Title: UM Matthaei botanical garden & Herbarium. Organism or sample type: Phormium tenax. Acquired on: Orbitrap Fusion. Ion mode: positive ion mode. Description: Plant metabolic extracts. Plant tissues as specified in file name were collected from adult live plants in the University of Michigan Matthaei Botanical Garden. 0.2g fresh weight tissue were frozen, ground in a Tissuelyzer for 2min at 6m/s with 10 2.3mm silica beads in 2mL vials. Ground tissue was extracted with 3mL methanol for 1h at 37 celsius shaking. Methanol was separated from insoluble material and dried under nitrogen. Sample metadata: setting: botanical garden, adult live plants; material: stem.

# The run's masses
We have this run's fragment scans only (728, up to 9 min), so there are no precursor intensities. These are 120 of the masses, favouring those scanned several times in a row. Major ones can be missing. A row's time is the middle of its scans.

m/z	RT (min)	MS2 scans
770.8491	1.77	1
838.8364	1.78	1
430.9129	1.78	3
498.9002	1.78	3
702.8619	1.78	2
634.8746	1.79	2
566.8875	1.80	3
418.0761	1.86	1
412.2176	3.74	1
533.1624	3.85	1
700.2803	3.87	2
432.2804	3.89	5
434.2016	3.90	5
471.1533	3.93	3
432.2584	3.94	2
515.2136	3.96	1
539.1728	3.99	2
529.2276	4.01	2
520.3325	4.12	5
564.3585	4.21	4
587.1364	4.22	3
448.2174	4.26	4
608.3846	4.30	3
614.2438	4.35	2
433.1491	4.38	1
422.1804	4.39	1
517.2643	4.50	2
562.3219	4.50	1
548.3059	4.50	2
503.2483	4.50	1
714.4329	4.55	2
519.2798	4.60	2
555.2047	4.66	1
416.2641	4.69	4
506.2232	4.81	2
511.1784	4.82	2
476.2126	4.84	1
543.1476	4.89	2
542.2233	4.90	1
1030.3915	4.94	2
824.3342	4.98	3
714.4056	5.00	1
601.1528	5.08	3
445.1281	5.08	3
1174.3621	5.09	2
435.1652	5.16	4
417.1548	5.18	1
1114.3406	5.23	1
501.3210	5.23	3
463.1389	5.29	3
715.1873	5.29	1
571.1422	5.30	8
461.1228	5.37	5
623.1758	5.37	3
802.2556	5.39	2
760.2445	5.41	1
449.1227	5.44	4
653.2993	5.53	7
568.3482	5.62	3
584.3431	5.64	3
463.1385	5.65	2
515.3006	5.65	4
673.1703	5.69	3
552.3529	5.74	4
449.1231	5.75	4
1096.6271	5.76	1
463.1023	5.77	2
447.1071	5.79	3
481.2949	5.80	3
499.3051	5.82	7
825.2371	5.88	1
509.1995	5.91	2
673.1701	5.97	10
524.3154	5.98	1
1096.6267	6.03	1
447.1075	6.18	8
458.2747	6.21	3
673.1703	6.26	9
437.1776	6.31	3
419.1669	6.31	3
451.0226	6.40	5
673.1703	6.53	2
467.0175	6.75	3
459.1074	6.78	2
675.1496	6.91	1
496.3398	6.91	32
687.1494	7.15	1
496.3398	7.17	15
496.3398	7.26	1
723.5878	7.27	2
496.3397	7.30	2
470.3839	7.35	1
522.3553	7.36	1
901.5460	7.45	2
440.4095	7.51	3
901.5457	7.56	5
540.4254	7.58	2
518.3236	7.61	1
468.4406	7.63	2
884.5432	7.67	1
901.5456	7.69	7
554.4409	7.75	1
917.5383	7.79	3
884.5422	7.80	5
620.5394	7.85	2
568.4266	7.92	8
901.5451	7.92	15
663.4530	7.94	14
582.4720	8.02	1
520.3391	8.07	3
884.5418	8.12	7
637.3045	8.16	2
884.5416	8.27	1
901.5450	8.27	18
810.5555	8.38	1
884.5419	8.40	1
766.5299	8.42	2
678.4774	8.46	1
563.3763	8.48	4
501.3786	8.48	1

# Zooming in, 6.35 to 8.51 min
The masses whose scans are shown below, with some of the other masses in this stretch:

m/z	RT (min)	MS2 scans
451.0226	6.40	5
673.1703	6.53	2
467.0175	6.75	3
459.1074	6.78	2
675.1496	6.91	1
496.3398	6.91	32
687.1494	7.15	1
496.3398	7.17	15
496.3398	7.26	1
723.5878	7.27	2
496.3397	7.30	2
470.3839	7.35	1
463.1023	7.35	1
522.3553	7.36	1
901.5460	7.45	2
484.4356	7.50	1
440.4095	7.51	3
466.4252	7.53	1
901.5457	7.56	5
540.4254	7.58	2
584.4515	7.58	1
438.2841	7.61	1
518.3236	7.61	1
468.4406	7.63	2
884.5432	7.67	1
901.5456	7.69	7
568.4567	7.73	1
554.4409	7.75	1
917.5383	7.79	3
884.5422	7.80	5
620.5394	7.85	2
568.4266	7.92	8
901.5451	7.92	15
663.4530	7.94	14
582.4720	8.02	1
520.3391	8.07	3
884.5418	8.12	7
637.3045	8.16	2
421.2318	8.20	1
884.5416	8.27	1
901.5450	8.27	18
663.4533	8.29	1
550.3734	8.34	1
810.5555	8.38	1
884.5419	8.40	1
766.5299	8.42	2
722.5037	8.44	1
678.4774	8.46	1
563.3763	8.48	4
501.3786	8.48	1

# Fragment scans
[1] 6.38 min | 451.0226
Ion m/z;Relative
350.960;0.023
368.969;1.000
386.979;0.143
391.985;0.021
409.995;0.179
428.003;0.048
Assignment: Reads as inorganic or metal-containing ion.

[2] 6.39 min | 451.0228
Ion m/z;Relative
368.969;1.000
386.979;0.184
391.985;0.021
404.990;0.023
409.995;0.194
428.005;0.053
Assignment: Reads as inorganic or metal-containing ion.

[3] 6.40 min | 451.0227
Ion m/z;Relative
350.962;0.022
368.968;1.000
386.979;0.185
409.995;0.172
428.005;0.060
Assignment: Reads as inorganic or metal-containing ion.

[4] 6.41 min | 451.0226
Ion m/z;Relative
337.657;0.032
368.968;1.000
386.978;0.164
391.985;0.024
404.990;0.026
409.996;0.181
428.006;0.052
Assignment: Reads as inorganic or metal-containing ion.

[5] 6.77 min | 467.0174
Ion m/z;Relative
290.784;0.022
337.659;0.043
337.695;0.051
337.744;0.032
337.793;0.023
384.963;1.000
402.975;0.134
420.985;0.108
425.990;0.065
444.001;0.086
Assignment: Reads as inorganic or metal-containing ion.

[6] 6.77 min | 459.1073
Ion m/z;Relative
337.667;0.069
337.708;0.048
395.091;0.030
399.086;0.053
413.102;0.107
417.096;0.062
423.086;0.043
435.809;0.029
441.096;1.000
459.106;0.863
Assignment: Tentative composition C26H19O8+.
Peak formulas, by exact mass: 459.106 = precursor | 441.096 = C26H17O7+ loss of H2O | 423.086 = C26H15O6+ loss of 2 H2O | 417.096 = C24H17O7+ loss of C2H2O | 413.102 = C25H17O6+ loss of CH2O2 | 399.086 = C24H15O6+ loss of C2H4O2

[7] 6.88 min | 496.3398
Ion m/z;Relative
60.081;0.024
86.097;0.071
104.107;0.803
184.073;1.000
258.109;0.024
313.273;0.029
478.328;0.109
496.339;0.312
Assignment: Level 3: LPC 16:0 | C24H50NO7P | [M+H]+.
Peak formulas, by exact mass: 496.339 = precursor | 478.328 = C24H49NO6P+ loss of H2O | 184.073 = C5H15NO4P+ | 104.107 = C5H14NO+ | 86.097 = C5H12N+

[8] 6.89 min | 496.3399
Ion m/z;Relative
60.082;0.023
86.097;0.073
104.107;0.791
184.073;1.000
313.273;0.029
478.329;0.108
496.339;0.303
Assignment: Level 3: LPC 16:0 | C24H50NO7P | [M+H]+. The spectrum gives chain length, not branching or attachment site.
Peak formulas, by exact mass: 496.339 = precursor | 478.329 = C24H49NO6P+ loss of H2O | 184.073 = C5H15NO4P+ | 104.107 = C5H14NO+ | 86.097 = C5H12N+

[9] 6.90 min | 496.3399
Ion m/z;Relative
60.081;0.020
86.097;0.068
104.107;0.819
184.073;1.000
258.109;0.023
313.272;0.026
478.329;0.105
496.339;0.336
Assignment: Level 3: LPC 16:0 | C24H50NO7P | [M+H]+. The spectrum gives chain length, not branching or attachment site.
Peak formulas, by exact mass: 496.339 = precursor | 478.329 = C24H49NO6P+ loss of H2O | 184.073 = C5H15NO4P+ | 104.107 = C5H14NO+ | 86.097 = C5H12N+

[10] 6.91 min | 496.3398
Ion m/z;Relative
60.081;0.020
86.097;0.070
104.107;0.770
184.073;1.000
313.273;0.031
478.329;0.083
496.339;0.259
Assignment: LPC 16:0, C24H50NO7P, [M+H]+; lysophosphatidylcholine by its class-specific fragments.
Peak formulas, by exact mass: 496.339 = precursor | 478.329 = C24H49NO6P+ loss of H2O | 184.073 = C5H15NO4P+ | 104.107 = C5H14NO+ | 86.097 = C5H12N+

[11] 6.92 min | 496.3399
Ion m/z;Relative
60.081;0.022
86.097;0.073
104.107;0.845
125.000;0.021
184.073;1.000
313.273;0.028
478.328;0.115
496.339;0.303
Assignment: Lipid: LPC 16:0 (C24H50NO7P, [M+H]+).
Peak formulas, by exact mass: 496.339 = precursor | 478.328 = C24H49NO6P+ loss of H2O | 184.073 = C5H15NO4P+ | 104.107 = C5H14NO+ | 86.097 = C5H12N+

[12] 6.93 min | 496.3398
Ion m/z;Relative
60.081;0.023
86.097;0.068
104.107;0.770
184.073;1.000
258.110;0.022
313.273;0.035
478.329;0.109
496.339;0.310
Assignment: [M+H]+ of LPC 16:0, C24H50NO7P (rule-based lipid annotation). The spectrum gives chain length, not branching or attachment site.
Peak formulas, by exact mass: 496.339 = precursor | 478.329 = C24H49NO6P+ loss of H2O | 184.073 = C5H15NO4P+ | 104.107 = C5H14NO+ | 86.097 = C5H12N+

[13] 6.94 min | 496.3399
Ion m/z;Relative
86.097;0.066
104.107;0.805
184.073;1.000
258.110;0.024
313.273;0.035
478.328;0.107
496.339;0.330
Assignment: Level 3: LPC 16:0 | C24H50NO7P | [M+H]+.
Peak formulas, by exact mass: 496.339 = precursor | 478.328 = C24H49NO6P+ loss of H2O | 184.073 = C5H15NO4P+ | 104.107 = C5H14NO+ | 86.097 = C5H12N+

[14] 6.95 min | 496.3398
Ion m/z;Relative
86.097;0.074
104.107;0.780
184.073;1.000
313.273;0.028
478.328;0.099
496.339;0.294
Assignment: LPC 16:0, C24H50NO7P, [M+H]+; lysophosphatidylcholine by its class-specific fragments. The spectrum gives chain length, not branching or attachment site.
Peak formulas, by exact mass: 496.339 = precursor | 478.328 = C24H49NO6P+ loss of H2O | 184.073 = C5H15NO4P+ | 104.107 = C5H14NO+ | 86.097 = C5H12N+

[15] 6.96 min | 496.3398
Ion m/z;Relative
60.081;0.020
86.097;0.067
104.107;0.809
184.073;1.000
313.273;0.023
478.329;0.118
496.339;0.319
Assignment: Fragments are those of a lysophosphatidylcholine. Mass fits LPC 16:0, C24H50NO7P, as [M+H]+.
Peak formulas, by exact mass: 496.339 = precursor | 478.329 = C24H49NO6P+ loss of H2O | 184.073 = C5H15NO4P+ | 104.107 = C5H14NO+ | 86.097 = C5H12N+

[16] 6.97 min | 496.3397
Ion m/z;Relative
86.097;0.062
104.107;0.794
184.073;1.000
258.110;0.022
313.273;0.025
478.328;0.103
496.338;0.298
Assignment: Fragments are those of a lysophosphatidylcholine. Mass fits LPC 16:0, C24H50NO7P, as [M+H]+.
Peak formulas, by exact mass: 496.338 = precursor | 478.328 = C24H49NO6P+ loss of H2O | 184.073 = C5H15NO4P+ | 104.107 = C5H14NO+ | 86.097 = C5H12N+

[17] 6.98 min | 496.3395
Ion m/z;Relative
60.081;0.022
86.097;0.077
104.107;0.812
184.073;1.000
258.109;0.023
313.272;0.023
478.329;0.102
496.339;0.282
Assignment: Level 3: LPC 16:0 | C24H50NO7P | [M+H]+. Branching and the place of the chain on the backbone are not determined.
Peak formulas, by exact mass: 496.339 = precursor | 478.329 = C24H49NO6P+ loss of H2O | 184.073 = C5H15NO4P+ | 104.107 = C5H14NO+ | 86.097 = C5H12N+

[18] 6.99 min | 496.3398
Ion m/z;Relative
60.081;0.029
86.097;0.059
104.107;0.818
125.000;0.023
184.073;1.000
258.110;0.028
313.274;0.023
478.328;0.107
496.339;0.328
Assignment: Fragments are those of a lysophosphatidylcholine. Mass fits LPC 16:0, C24H50NO7P, as [M+H]+.
Peak formulas, by exact mass: 496.339 = precursor | 478.328 = C24H49NO6P+ loss of H2O | 184.073 = C5H15NO4P+ | 104.107 = C5H14NO+ | 86.097 = C5H12N+

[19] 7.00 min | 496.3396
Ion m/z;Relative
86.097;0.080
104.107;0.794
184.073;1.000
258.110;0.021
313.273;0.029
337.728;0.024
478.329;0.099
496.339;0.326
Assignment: lysophosphatidylcholine; LPC 16:0; C24H50NO7P; [M+H]+.
Peak formulas, by exact mass: 496.339 = precursor | 478.329 = C24H49NO6P+ loss of H2O | 184.073 = C5H15NO4P+ | 104.107 = C5H14NO+ | 86.097 = C5H12N+

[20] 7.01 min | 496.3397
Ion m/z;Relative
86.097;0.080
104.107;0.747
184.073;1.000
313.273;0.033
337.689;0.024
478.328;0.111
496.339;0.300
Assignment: Level 3: LPC 16:0 | C24H50NO7P | [M+H]+. Branching and the place of the chain on the backbone are not determined.
Peak formulas, by exact mass: 496.339 = precursor | 478.328 = C24H49NO6P+ loss of H2O | 184.073 = C5H15NO4P+ | 104.107 = C5H14NO+ | 86.097 = C5H12N+

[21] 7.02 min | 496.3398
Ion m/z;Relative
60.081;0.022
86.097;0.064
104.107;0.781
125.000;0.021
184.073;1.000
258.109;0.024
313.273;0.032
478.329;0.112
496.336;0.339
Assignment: lysophosphatidylcholine; LPC 16:0; C24H50NO7P; [M+H]+.
Peak formulas, by exact mass: 496.336 = precursor | 478.329 = C24H49NO6P+ loss of H2O | 184.073 = C5H15NO4P+ | 104.107 = C5H14NO+ | 86.097 = C5H12N+

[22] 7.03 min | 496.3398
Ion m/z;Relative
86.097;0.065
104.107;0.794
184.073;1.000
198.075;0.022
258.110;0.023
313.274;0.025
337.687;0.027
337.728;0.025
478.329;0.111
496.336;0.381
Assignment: lysophosphatidylcholine; LPC 16:0; C24H50NO7P; [M+H]+. The spectrum gives chain length, not branching or attachment site.
Peak formulas, by exact mass: 496.336 = precursor | 478.329 = C24H49NO6P+ loss of H2O | 184.073 = C5H15NO4P+ | 104.107 = C5H14NO+ | 86.097 = C5H12N+

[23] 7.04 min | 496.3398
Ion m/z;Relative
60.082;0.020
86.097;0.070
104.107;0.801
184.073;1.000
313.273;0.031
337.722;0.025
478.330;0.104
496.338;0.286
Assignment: Lipid: LPC 16:0 (C24H50NO7P, [M+H]+).
Peak formulas, by exact mass: 496.338 = precursor | 478.330 = C24H49NO6P+ loss of H2O | 184.073 = C5H15NO4P+ | 104.107 = C5H14NO+ | 86.097 = C5H12N+

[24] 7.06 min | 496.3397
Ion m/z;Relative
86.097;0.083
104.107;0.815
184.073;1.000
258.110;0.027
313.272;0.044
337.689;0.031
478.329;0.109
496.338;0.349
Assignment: Level 3: LPC 16:0 | C24H50NO7P | [M+H]+. The spectrum gives chain length, not branching or attachment site.
Peak formulas, by exact mass: 496.338 = precursor | 478.329 = C24H49NO6P+ loss of H2O | 184.073 = C5H15NO4P+ | 104.107 = C5H14NO+ | 86.097 = C5H12N+

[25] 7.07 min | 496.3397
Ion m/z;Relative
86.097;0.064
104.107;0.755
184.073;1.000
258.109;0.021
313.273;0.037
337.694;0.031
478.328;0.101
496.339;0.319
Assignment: Level 3: LPC 16:0 | C24H50NO7P | [M+H]+.
Peak formulas, by exact mass: 496.339 = precursor | 478.328 = C24H49NO6P+ loss of H2O | 184.073 = C5H15NO4P+ | 104.107 = C5H14NO+ | 86.097 = C5H12N+

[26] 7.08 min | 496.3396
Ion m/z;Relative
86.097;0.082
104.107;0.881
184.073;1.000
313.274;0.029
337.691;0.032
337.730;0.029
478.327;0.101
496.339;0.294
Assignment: lysophosphatidylcholine; LPC 16:0; C24H50NO7P; [M+H]+. The spectrum gives chain length, not branching or attachment site.
Peak formulas, by exact mass: 496.339 = precursor | 184.073 = C5H15NO4P+ | 104.107 = C5H14NO+ | 86.097 = C5H12N+

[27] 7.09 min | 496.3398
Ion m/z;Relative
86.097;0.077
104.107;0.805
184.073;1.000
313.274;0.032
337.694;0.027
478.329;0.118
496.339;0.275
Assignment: LPC 16:0, C24H50NO7P, [M+H]+; lysophosphatidylcholine by its class-specific fragments.
Peak formulas, by exact mass: 496.339 = precursor | 478.329 = C24H49NO6P+ loss of H2O | 184.073 = C5H15NO4P+ | 104.107 = C5H14NO+ | 86.097 = C5H12N+

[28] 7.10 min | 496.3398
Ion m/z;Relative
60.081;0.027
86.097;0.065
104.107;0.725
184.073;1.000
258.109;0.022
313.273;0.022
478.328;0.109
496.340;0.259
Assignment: [M+H]+ of LPC 16:0, C24H50NO7P (rule-based lipid annotation). Branching and the place of the chain on the backbone are not determined.
Peak formulas, by exact mass: 496.340 = precursor | 478.328 = C24H49NO6P+ loss of H2O | 184.073 = C5H15NO4P+ | 104.107 = C5H14NO+ | 86.097 = C5H12N+

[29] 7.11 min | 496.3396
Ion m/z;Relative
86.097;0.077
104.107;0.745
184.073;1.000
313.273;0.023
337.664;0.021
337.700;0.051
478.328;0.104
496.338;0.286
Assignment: Lipid: LPC 16:0 (C24H50NO7P, [M+H]+).
Peak formulas, by exact mass: 496.338 = precursor | 478.328 = C24H49NO6P+ loss of H2O | 184.073 = C5H15NO4P+ | 104.107 = C5H14NO+ | 86.097 = C5H12N+

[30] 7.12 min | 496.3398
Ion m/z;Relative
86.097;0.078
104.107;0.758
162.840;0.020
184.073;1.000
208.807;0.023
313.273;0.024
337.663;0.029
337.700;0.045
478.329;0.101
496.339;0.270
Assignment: Fragments are those of a lysophosphatidylcholine. Mass fits LPC 16:0, C24H50NO7P, as [M+H]+.
Peak formulas, by exact mass: 496.339 = precursor | 478.329 = C24H49NO6P+ loss of H2O | 184.073 = C5H15NO4P+ | 104.107 = C5H14NO+ | 86.097 = C5H12N+

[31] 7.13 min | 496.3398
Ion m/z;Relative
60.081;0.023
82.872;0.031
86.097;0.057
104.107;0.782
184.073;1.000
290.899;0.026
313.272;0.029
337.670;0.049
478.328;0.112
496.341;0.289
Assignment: Level 3: LPC 16:0 | C24H50NO7P | [M+H]+.
Peak formulas, by exact mass: 496.341 = precursor | 478.328 = C24H49NO6P+ loss of H2O | 184.073 = C5H15NO4P+ | 104.107 = C5H14NO+ | 86.097 = C5H12N+

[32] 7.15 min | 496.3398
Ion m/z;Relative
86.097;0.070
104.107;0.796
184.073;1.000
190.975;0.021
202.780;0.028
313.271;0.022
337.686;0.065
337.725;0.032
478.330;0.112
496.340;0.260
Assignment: Lipid: LPC 16:0 (C24H50NO7P, [M+H]+).
Peak formulas, by exact mass: 496.340 = precursor | 478.330 = C24H49NO6P+ loss of H2O | 184.073 = C5H15NO4P+ | 104.107 = C5H14NO+ | 86.097 = C5H12N+

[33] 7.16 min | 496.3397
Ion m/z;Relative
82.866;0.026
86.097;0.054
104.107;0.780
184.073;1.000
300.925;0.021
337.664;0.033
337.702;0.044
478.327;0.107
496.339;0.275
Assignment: lysophosphatidylcholine; LPC 16:0; C24H50NO7P; [M+H]+.
Peak formulas, by exact mass: 496.339 = precursor | 184.073 = C5H15NO4P+ | 104.107 = C5H14NO+ | 86.097 = C5H12N+

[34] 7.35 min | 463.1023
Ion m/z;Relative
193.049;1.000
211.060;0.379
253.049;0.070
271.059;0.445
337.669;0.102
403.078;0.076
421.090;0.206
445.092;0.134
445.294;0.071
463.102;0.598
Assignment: Tentative composition C25H19O9+.
Peak formulas, by exact mass: 463.102 = precursor | 445.092 = C25H17O8+ loss of H2O | 421.090 = C23H17O8+ loss of C2H2O | 271.059 = C15H11O5+ | 253.049 = C15H9O4+ | 211.060 = C10H11O5+ | 193.049 = C10H9O4+

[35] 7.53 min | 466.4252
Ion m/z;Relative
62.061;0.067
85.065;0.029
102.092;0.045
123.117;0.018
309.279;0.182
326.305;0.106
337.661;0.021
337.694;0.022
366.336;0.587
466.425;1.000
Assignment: C29H56NO3+; most likely C29H55NO3 as [M+H]+. No structure assigned. Likely class: Fatty Acyls.
Candidates for C29H55NO3 [M+H]+, with the chance of each: CCCCCCCCC=CCCCCCCCC(=O)OCCN1C(C)(C)CC(O)CC1(C)C (in silico), p=17% | something else, p=83%
Peak formulas, by exact mass: 466.425 = precursor | 366.336 = C23H44NO2+ | 326.305 = C20H40NO2+ | 309.279 = C20H37O2+ | 102.092 = C5H12NO+ | 85.065 = C5H9O+ | 62.061 = C2H8NO+

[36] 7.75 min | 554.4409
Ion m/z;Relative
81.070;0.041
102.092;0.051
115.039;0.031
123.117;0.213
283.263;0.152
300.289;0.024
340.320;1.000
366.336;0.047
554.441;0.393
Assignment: Composition C32H60NO6+; not identified further.
Peak formulas, by exact mass: 554.441 = precursor | 366.336 = C23H44NO2+ | 340.320 = C21H42NO2+ | 283.263 = C18H35O2+ | 123.117 = C9H15+ | 102.092 = C5H12NO+ | 81.070 = C6H9+

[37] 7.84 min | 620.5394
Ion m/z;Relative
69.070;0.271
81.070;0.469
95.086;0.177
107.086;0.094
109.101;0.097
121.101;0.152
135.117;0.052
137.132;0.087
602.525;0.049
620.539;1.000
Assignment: Formula only (level 4): ion C42H70NO2+; adduct uncertain.
Peak formulas, by exact mass: 620.539 = precursor | 137.132 = C10H17+ | 135.117 = C10H15+ | 121.101 = C9H13+ | 109.101 = C8H13+ | 107.086 = C8H11+ | 95.086 = C7H11+ | 81.070 = C6H9+ | 69.070 = C5H9+

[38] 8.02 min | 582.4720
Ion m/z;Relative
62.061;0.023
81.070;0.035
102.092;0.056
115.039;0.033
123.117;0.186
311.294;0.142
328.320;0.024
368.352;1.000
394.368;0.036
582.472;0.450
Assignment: Composition C34H64NO6+; not identified further.
Peak formulas, by exact mass: 582.472 = precursor | 368.352 = C23H46NO2+ | 311.294 = C20H39O2+ | 123.117 = C9H15+ | 102.092 = C5H12NO+

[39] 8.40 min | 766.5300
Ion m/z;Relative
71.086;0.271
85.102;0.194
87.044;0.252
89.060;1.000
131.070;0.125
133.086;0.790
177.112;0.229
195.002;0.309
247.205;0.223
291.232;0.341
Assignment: Composition C39H76NO13+; not identified further.
Peak formulas, by exact mass: 291.232 = C19H31O2+ | 247.205 = C17H27O+ | 177.112 = C8H17O4+ | 133.086 = C6H13O3+ | 131.070 = C6H11O3+ | 89.060 = C4H9O2+ | 87.044 = C4H7O2+ | 85.102 = C6H13+ | 71.086 = C5H11+

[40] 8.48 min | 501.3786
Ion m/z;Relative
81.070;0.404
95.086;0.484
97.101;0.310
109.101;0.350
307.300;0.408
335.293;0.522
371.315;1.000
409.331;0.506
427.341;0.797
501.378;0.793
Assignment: Best formula C28H52O7 as [M+H]+; not identified further.
Peak formulas, by exact mass: 501.378 = precursor | 427.341 = C25H47O5+ loss of C3H6O2 | 409.331 = C25H45O4+ loss of C3H8O3 | 371.315 = C22H43O4+ | 335.293 = C22H39O2+ | 307.300 = C21H39O+ | 109.101 = C8H13+ | 97.101 = C7H13+ | 95.086 = C7H11+ | 81.070 = C6H9+

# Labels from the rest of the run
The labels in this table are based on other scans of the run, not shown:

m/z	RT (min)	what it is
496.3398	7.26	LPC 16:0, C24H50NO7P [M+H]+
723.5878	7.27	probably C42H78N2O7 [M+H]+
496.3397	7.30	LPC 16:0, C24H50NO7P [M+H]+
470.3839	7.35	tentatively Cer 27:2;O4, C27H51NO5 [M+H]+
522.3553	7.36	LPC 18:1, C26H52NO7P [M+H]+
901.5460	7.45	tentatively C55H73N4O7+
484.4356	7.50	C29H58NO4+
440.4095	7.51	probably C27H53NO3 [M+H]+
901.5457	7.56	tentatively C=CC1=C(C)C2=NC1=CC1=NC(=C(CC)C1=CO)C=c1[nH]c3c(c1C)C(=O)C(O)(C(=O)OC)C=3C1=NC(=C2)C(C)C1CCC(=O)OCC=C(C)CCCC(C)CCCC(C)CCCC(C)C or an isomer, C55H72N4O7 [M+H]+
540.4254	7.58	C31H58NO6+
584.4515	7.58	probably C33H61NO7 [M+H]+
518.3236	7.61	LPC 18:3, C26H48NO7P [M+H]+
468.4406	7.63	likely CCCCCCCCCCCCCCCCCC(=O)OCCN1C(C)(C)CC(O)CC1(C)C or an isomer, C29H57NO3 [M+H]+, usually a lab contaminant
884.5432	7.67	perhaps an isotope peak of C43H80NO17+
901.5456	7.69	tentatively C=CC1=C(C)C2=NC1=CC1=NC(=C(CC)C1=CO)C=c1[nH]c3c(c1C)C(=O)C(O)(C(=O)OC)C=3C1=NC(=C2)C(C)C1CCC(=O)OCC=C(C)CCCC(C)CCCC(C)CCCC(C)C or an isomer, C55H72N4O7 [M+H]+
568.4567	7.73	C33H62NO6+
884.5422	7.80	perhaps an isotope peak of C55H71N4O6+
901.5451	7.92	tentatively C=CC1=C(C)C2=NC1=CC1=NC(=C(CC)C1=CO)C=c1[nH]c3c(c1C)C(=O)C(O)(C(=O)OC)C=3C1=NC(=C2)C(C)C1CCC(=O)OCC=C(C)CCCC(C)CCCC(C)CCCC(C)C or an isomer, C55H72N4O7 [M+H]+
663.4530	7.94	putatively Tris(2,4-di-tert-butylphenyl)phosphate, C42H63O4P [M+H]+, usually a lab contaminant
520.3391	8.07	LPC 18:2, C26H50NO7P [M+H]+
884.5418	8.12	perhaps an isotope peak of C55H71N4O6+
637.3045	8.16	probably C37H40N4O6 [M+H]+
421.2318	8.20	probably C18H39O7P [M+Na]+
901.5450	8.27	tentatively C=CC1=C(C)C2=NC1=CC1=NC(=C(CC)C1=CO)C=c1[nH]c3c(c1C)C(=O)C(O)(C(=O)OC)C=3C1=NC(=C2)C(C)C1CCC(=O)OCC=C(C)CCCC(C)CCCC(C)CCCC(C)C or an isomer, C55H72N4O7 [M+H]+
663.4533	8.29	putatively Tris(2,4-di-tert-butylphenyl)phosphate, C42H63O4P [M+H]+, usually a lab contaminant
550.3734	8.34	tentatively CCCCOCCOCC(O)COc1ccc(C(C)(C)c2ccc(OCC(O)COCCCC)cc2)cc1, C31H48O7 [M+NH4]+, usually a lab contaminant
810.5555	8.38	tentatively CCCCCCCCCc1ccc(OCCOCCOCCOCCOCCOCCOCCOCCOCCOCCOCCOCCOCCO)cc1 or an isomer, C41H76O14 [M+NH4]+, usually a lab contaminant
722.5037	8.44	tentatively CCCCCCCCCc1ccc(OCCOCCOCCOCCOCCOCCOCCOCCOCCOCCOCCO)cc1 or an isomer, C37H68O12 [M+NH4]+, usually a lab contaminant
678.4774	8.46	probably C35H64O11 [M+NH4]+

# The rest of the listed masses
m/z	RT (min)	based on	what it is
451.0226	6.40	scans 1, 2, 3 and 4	probably an inorganic or metal-containing ion
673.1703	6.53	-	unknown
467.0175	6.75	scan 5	probably an inorganic or metal-containing ion
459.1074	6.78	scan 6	tentatively C26H19O8+
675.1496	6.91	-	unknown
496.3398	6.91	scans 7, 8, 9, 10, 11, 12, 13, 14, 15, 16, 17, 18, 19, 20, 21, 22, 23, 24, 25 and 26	LPC 16:0, C24H50NO7P [M+H]+
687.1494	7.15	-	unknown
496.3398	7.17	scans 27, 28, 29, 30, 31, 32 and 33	LPC 16:0, C24H50NO7P [M+H]+
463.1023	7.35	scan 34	tentatively C25H19O9+
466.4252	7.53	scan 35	probably C29H55NO3 [M+H]+
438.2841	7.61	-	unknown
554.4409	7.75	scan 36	C32H60NO6+
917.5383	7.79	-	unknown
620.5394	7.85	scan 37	C42H70NO2+
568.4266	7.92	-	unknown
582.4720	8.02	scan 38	C34H64NO6+
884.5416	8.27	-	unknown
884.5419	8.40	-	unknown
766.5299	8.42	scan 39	C39H76NO13+
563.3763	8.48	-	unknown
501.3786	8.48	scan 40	probably C28H52O7 [M+H]+